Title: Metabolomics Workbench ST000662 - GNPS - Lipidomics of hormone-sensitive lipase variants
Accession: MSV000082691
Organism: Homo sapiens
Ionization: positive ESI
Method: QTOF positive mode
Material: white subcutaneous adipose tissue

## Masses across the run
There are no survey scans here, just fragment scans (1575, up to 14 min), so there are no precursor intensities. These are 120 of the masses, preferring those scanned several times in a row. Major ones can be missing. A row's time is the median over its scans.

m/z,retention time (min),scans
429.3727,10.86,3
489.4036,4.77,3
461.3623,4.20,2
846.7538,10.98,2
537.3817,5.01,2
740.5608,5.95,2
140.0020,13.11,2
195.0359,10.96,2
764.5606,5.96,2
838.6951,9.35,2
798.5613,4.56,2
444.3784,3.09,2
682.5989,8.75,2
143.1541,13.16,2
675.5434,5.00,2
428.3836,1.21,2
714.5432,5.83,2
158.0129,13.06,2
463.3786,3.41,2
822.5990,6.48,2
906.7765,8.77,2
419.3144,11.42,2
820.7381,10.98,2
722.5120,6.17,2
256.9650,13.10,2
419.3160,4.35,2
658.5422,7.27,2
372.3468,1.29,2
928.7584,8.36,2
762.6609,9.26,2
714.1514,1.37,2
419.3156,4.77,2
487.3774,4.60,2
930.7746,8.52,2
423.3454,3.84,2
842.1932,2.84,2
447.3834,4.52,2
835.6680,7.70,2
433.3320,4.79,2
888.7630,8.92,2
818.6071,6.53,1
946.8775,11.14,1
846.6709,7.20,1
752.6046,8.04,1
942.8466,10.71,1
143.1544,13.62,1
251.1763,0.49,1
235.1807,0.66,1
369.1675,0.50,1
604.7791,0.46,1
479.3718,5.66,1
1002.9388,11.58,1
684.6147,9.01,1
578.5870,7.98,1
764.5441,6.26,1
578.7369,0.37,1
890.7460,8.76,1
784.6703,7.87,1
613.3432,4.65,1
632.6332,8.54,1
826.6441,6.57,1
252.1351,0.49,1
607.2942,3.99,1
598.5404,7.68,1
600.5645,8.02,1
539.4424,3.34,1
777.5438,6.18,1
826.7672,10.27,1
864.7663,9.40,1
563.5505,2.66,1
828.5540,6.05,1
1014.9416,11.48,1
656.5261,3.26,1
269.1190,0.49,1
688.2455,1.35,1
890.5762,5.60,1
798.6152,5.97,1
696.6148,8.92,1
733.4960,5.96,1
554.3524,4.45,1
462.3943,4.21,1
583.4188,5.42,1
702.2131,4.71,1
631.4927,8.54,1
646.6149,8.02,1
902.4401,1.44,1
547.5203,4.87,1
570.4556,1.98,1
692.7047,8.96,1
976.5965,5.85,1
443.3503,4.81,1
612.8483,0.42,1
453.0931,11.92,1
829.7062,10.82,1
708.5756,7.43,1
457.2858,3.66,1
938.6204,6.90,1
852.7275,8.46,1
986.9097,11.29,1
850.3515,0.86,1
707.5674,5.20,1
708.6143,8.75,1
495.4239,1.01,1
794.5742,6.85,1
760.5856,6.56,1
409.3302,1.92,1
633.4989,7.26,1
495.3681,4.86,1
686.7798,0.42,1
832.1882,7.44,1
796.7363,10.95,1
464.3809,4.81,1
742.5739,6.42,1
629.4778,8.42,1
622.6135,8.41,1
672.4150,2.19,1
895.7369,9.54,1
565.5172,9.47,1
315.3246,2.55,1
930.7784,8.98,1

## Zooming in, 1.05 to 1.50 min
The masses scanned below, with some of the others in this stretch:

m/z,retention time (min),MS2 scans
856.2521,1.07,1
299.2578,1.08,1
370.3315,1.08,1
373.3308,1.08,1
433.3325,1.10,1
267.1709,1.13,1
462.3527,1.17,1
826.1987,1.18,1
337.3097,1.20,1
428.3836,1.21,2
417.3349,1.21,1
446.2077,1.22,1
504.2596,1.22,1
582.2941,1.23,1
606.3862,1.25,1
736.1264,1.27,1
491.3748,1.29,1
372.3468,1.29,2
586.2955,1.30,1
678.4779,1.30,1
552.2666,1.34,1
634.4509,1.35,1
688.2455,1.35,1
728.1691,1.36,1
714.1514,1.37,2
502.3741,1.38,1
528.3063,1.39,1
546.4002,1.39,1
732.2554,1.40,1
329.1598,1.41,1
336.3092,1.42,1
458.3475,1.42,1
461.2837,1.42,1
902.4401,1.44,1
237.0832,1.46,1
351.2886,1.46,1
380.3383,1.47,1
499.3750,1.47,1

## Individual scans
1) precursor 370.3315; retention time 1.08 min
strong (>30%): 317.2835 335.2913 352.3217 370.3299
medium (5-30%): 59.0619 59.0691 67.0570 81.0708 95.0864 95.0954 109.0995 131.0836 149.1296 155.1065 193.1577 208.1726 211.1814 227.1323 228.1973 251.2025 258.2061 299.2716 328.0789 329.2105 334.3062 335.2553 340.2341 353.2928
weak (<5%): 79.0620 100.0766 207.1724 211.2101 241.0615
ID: Tentative composition C22H44NO3+. A better scan would help confirm this.

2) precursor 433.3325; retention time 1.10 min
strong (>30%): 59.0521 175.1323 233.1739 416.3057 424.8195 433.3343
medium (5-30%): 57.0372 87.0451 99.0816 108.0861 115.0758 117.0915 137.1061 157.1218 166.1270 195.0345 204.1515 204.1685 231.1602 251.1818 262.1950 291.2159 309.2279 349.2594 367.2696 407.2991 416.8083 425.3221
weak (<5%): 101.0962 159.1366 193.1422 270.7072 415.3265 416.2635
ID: Neutral losses: NH3 to 416.3057. By mass alone: 117.0915 C6H13O2+, 99.0816 C6H11O+, 87.0451 C4H7O2+. No confident formula. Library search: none.

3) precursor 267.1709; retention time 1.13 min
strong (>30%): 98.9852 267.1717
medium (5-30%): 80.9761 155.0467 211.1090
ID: [M+H]+ of C12H27O4P: Tributyl phosphate, CCCCOP(=O)(OCCCC)OCCCC. Estimated probability 0.92. Likely class: Organic phosphoric acids and derivatives.
Chance of each structure for C12H27O4P [M+H]+:
  Tributyl phosphate, CCCCOP(=O)(OCCCC)OCCCC: 0.92
  other: 0.08
Peak assignments:
  98.9852 H4O4P+ (C12H24 lost)
  155.0467 C4H12O4P+ (C8H16 lost)
  211.1090 C8H20O4P+ from *OP(=O)(OCCCC)OCCCC
  267.1717 C12H28O4P+ (precursor)

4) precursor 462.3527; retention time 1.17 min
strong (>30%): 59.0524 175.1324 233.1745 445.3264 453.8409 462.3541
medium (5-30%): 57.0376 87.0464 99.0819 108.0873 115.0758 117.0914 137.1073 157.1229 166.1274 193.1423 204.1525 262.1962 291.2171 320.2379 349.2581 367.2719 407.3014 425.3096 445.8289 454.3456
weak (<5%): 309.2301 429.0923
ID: Neutral losses: NH3 to 445.3264. By mass alone: 157.1229 C9H17O2+, 137.1073 C8H13N2+. No confident formula. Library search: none.

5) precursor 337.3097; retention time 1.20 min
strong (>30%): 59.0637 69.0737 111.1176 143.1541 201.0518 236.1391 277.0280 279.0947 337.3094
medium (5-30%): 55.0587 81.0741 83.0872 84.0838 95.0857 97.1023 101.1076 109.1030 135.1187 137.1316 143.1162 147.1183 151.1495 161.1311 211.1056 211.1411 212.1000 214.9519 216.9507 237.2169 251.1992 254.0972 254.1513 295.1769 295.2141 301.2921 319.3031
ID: Ion formula C22H41O2+; adduct and structure open. A better scan would help confirm this. Much of the strong signal is not assigned to this ion.

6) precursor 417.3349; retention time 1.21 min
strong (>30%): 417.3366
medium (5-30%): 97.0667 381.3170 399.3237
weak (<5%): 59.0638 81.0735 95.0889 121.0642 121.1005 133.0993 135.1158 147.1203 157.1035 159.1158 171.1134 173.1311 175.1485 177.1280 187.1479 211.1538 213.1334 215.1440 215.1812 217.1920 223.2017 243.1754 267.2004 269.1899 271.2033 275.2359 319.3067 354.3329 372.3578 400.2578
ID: Likely formula C27H44O3 ([M+H]+, ion C27H45O3+). Estimated probability 0.86. Likely class: Steroids and steroid derivatives. A better scan would help confirm this.
Chance of each structure for C27H44O3 [M+H]+:
  Secalciferol, C=C1CCC(O)CC1=CC=C1CCCC2(C)C1CCC2C(C)CCC(O)C(C)(C)O: 0.32
  epoxy-7alpha-hydroxycholesterol, CC(CCC1OC1(C)C)C1CCC2C3C(O)C=C4CC(O)CCC4(C)C3CCC12C: 0.26
  3-hydroxy-5-cholestenoic acid, CC(CCCC(C)C1CCC2C3CC=C4CC(O)CCC4(C)C3CCC12C)C(=O)O: 0.04
  other: 0.38
Peak assignments:
  121.0642 C8H9O+
  121.1005 C9H13+
  175.1485 C13H19+
  177.1280 C12H17O+
  187.1479 C14H19+
  215.1440 C15H19O+
  243.1754 C17H23O+ (C10H22O2 lost)
  275.2359 C19H31O+ (C8H14O2 lost)
  381.3170 C27H41O+ (2 H2O lost)
  399.3237 C27H43O2+ (H2O lost)
  417.3366 C27H45O3+ (precursor)

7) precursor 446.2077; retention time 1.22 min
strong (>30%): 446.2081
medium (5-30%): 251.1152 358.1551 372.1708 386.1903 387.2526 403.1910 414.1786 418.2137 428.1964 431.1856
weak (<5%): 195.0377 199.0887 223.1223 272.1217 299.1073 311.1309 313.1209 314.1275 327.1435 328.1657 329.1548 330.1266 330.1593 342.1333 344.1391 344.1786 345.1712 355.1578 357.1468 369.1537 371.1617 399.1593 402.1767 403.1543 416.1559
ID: Neutral losses: H2O to 428.1964, CO to 418.2137. No confident formula. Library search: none.

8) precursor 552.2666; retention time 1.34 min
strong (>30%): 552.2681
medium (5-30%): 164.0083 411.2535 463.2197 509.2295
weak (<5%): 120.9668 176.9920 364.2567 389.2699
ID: Likely formula C26H44NO8P ([M+Na]+, ion C26H44NNaO8P+). Estimated probability 0.94. Likely class: Glycerophospholipids.
Chance of each structure for C26H44NO8P [M+Na]+:
  CCCCCC=CCC=CCC=CCC=CCCCC(=O)OC(COC=O)COP(=O)(O)OCCN (in silico): 0.14
  CCCCCC=CCC=CCC=CCC=CCCCC(=O)OCC(COP(=O)(O)OCCN)OC=O (in silico): 0.06
  other: 0.80
Peak assignments:
  164.0083 C2H8NNaO4P+
  176.9920 C3H7NaO5P+
  389.2699 C24H37O4+ (C2H7NNaO4P lost)
  463.2197 C23H37NaO6P+ (C3H7NO2 lost)
  509.2295 C24H39NaO8P+ (C2H5N lost)
  552.2681 C26H44NNaO8P+ (precursor)

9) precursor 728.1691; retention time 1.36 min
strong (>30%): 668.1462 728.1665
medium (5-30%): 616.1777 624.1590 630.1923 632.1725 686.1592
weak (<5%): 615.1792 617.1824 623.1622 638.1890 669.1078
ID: Neutral losses: C2H2O to 686.1592, C2H4O2 to 668.1462, H3PO4 to 630.1923. No confident formula. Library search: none.

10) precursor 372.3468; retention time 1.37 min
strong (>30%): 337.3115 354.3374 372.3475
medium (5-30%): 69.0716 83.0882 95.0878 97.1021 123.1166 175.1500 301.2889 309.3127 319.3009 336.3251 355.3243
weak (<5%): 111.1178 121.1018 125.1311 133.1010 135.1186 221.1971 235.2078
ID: Likely formula C22H45NO3 ([M+H]+, ion C22H46NO3+). Estimated probability 0.88.
Peak assignments:
  97.1021 C7H13+
  111.1178 C8H15+
  121.1018 C9H13+
  123.1166 C9H15+
  133.1010 C10H13+
  301.2889 C22H37+
  319.3009 C22H39O+ (2 H2O + NH3 lost)
  336.3251 C22H42NO+ (2 H2O lost)
  337.3115 C22H41O2+ (H2O + NH3 lost)
  354.3374 C22H44NO2+ (H2O lost)
  372.3475 C22H46NO3+ (precursor)

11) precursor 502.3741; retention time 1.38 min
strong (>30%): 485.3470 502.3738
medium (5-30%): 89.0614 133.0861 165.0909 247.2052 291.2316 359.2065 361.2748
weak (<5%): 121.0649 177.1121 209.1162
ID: Likely formula C27H48O7 ([M+NH4]+, ion C27H52NO7+). Estimated probability 0.90. Likely class: Benzene and substituted derivatives.
Chance of each structure for C27H48O7 [M+NH4]+:
  CCCCCCC(C)(C)c1ccc(OCCOCCOCCOCCOCCOCCO)cc1: 0.13
  CCCCCCCCCc1ccc(OCCOCCOCCOCCOCCOCCO)cc1: 0.12
  other: 0.75
Peak assignments:
  121.0649 C8H9O+
  165.0909 C10H13O2+
  209.1162 C12H17O3+
  247.2052 C17H27O+
  359.2065 C18H31O7+ (C9H21N lost)
  485.3470 C27H49O7+ (NH3 lost)
  502.3738 C27H52NO7+ (precursor)

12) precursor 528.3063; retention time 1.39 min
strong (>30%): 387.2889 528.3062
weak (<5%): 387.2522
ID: Fragments are those of a lysophosphatidylethanolamine. Mass fits LPE 22:5, C27H46NO7P, as [M+H]+.
Peak assignments:
  387.2889 C25H39O3+ (C2H8NO4P lost)
  528.3062 C27H47NO7P+ (precursor)

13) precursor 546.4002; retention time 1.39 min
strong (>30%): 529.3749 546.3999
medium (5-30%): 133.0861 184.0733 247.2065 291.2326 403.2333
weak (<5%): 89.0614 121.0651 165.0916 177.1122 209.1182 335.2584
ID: Likely formula C29H52O8 ([M+NH4]+, ion C29H56NO8+). Estimated probability 0.99.
Chance of each structure for C29H52O8 [M+NH4]+:
  CCCCCCC(C)(C)c1ccc(OCCOCCOCCOCCOCCOCCOCCO)cc1: 0.31
  CCCCCCCCCc1ccc(OCCOCCOCCOCCOCCOCCOCCO)cc1: 0.15
  CCC(C)CCC(CC)c1ccc(OCCOCCOCCOCCOCCOCCOCCO)cc1: 0.05
  CC(C)CCCCCCc1ccc(OCCOCCOCCOCCOCCOCCOCCO)cc1: 0.04
  other: 0.45
Peak assignments:
  121.0651 C8H9O+
  165.0916 C10H13O2+
  209.1182 C12H17O3+
  247.2065 C17H27O+
  291.2326 C19H31O2+
  403.2333 C20H35O8+ (C9H21N lost)
  529.3749 C29H53O8+ (NH3 lost)
  546.3999 C29H56NO8+ (precursor)

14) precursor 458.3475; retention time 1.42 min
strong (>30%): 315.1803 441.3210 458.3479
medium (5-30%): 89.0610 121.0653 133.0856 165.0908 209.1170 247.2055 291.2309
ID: Likely formula C25H44O6 ([M+NH4]+, ion C25H48NO6+). Estimated probability 0.99. Likely class: Benzene and substituted derivatives.
Chance of each structure for C25H44O6 [M+NH4]+:
  CCCCCCC(C)(C)c1ccc(OCCOCCOCCOCCOCCO)cc1: 0.50
  CCCCCCCCCc1ccc(OCCOCCOCCOCCOCCO)cc1: 0.06
  CCC(C)CCC(CC)c1ccc(OCCOCCOCCOCCOCCO)cc1: 0.04
  CCCCCC(C)(CC)c1ccc(OCCOCCOCCOCCOCCO)cc1: 0.04
  other: 0.36
Peak assignments:
  121.0653 C8H9O+
  165.0908 C10H13O2+
  209.1170 C12H17O3+
  247.2055 C17H27O+
  315.1803 C16H27O6+ (C9H21N lost)
  441.3210 C25H45O6+ (NH3 lost)
  458.3479 C25H48NO6+ (precursor)

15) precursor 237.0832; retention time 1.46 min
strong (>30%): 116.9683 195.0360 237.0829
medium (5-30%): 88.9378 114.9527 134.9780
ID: Likely inorganic or metal-containing ion. Estimated probability 0.93.

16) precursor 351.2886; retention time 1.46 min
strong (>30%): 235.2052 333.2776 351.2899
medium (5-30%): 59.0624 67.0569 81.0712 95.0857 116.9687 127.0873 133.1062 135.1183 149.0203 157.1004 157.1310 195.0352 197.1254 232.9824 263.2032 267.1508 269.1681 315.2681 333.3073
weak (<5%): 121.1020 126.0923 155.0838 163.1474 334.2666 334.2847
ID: Tentative composition C22H39O3+. Another ion of the same compound would help confirm this. Estimated probability 0.83.
Peak assignments:
  95.0857 C7H11+
  121.1020 C9H13+
  157.1004 C12H13+
  163.1474 C12H19+ (C10H20O3 lost)
  235.2052 C16H27O+ (C6H12O2 lost)
  315.2681 C22H35O+ (2 H2O lost)
  333.2776 C22H37O2+ (H2O lost)
  351.2899 C22H39O3+ (precursor)

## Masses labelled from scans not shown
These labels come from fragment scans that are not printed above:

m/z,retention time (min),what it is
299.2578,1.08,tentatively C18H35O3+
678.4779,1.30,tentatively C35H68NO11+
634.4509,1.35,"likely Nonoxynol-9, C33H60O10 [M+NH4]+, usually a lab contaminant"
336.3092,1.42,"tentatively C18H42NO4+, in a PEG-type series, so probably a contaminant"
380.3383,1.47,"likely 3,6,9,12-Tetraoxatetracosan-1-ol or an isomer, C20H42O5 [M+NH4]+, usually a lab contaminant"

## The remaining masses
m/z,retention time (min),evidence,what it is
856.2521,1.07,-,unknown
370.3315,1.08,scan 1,tentatively C22H44NO3+
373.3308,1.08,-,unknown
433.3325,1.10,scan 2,unknown
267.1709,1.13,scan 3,"Tributyl phosphate, C12H27O4P [M+H]+, usually a lab contaminant"
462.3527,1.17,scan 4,unknown
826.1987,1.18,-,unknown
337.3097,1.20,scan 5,probably C22H41O2+ (the spectrum may be mixed)
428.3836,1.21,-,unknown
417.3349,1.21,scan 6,probably C27H44O3 [M+H]+
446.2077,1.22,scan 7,unknown
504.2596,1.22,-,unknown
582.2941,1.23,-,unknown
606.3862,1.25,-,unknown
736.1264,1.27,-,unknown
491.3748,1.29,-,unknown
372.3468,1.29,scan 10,probably C22H45NO3 [M+H]+
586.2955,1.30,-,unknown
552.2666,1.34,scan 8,probably C26H44NO8P [M+Na]+
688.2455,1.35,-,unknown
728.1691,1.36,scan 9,unknown
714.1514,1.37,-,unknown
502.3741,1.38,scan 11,"probably C27H48O7 [M+NH4]+, in a PEG-type series, so probably a contaminant"
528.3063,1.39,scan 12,"LPE 22:5, C27H46NO7P [M+H]+"
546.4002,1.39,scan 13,"probably C29H52O8 [M+NH4]+, in a PEG-type series, so probably a contaminant"
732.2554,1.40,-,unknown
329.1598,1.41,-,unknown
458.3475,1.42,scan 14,"probably C25H44O6 [M+NH4]+, in a PEG-type series, so probably a contaminant"
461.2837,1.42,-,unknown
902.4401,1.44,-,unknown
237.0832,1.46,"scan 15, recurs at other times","probably an inorganic or metal-containing ion (perhaps background, or a peak's tail)"
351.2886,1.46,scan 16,tentatively C22H39O3+
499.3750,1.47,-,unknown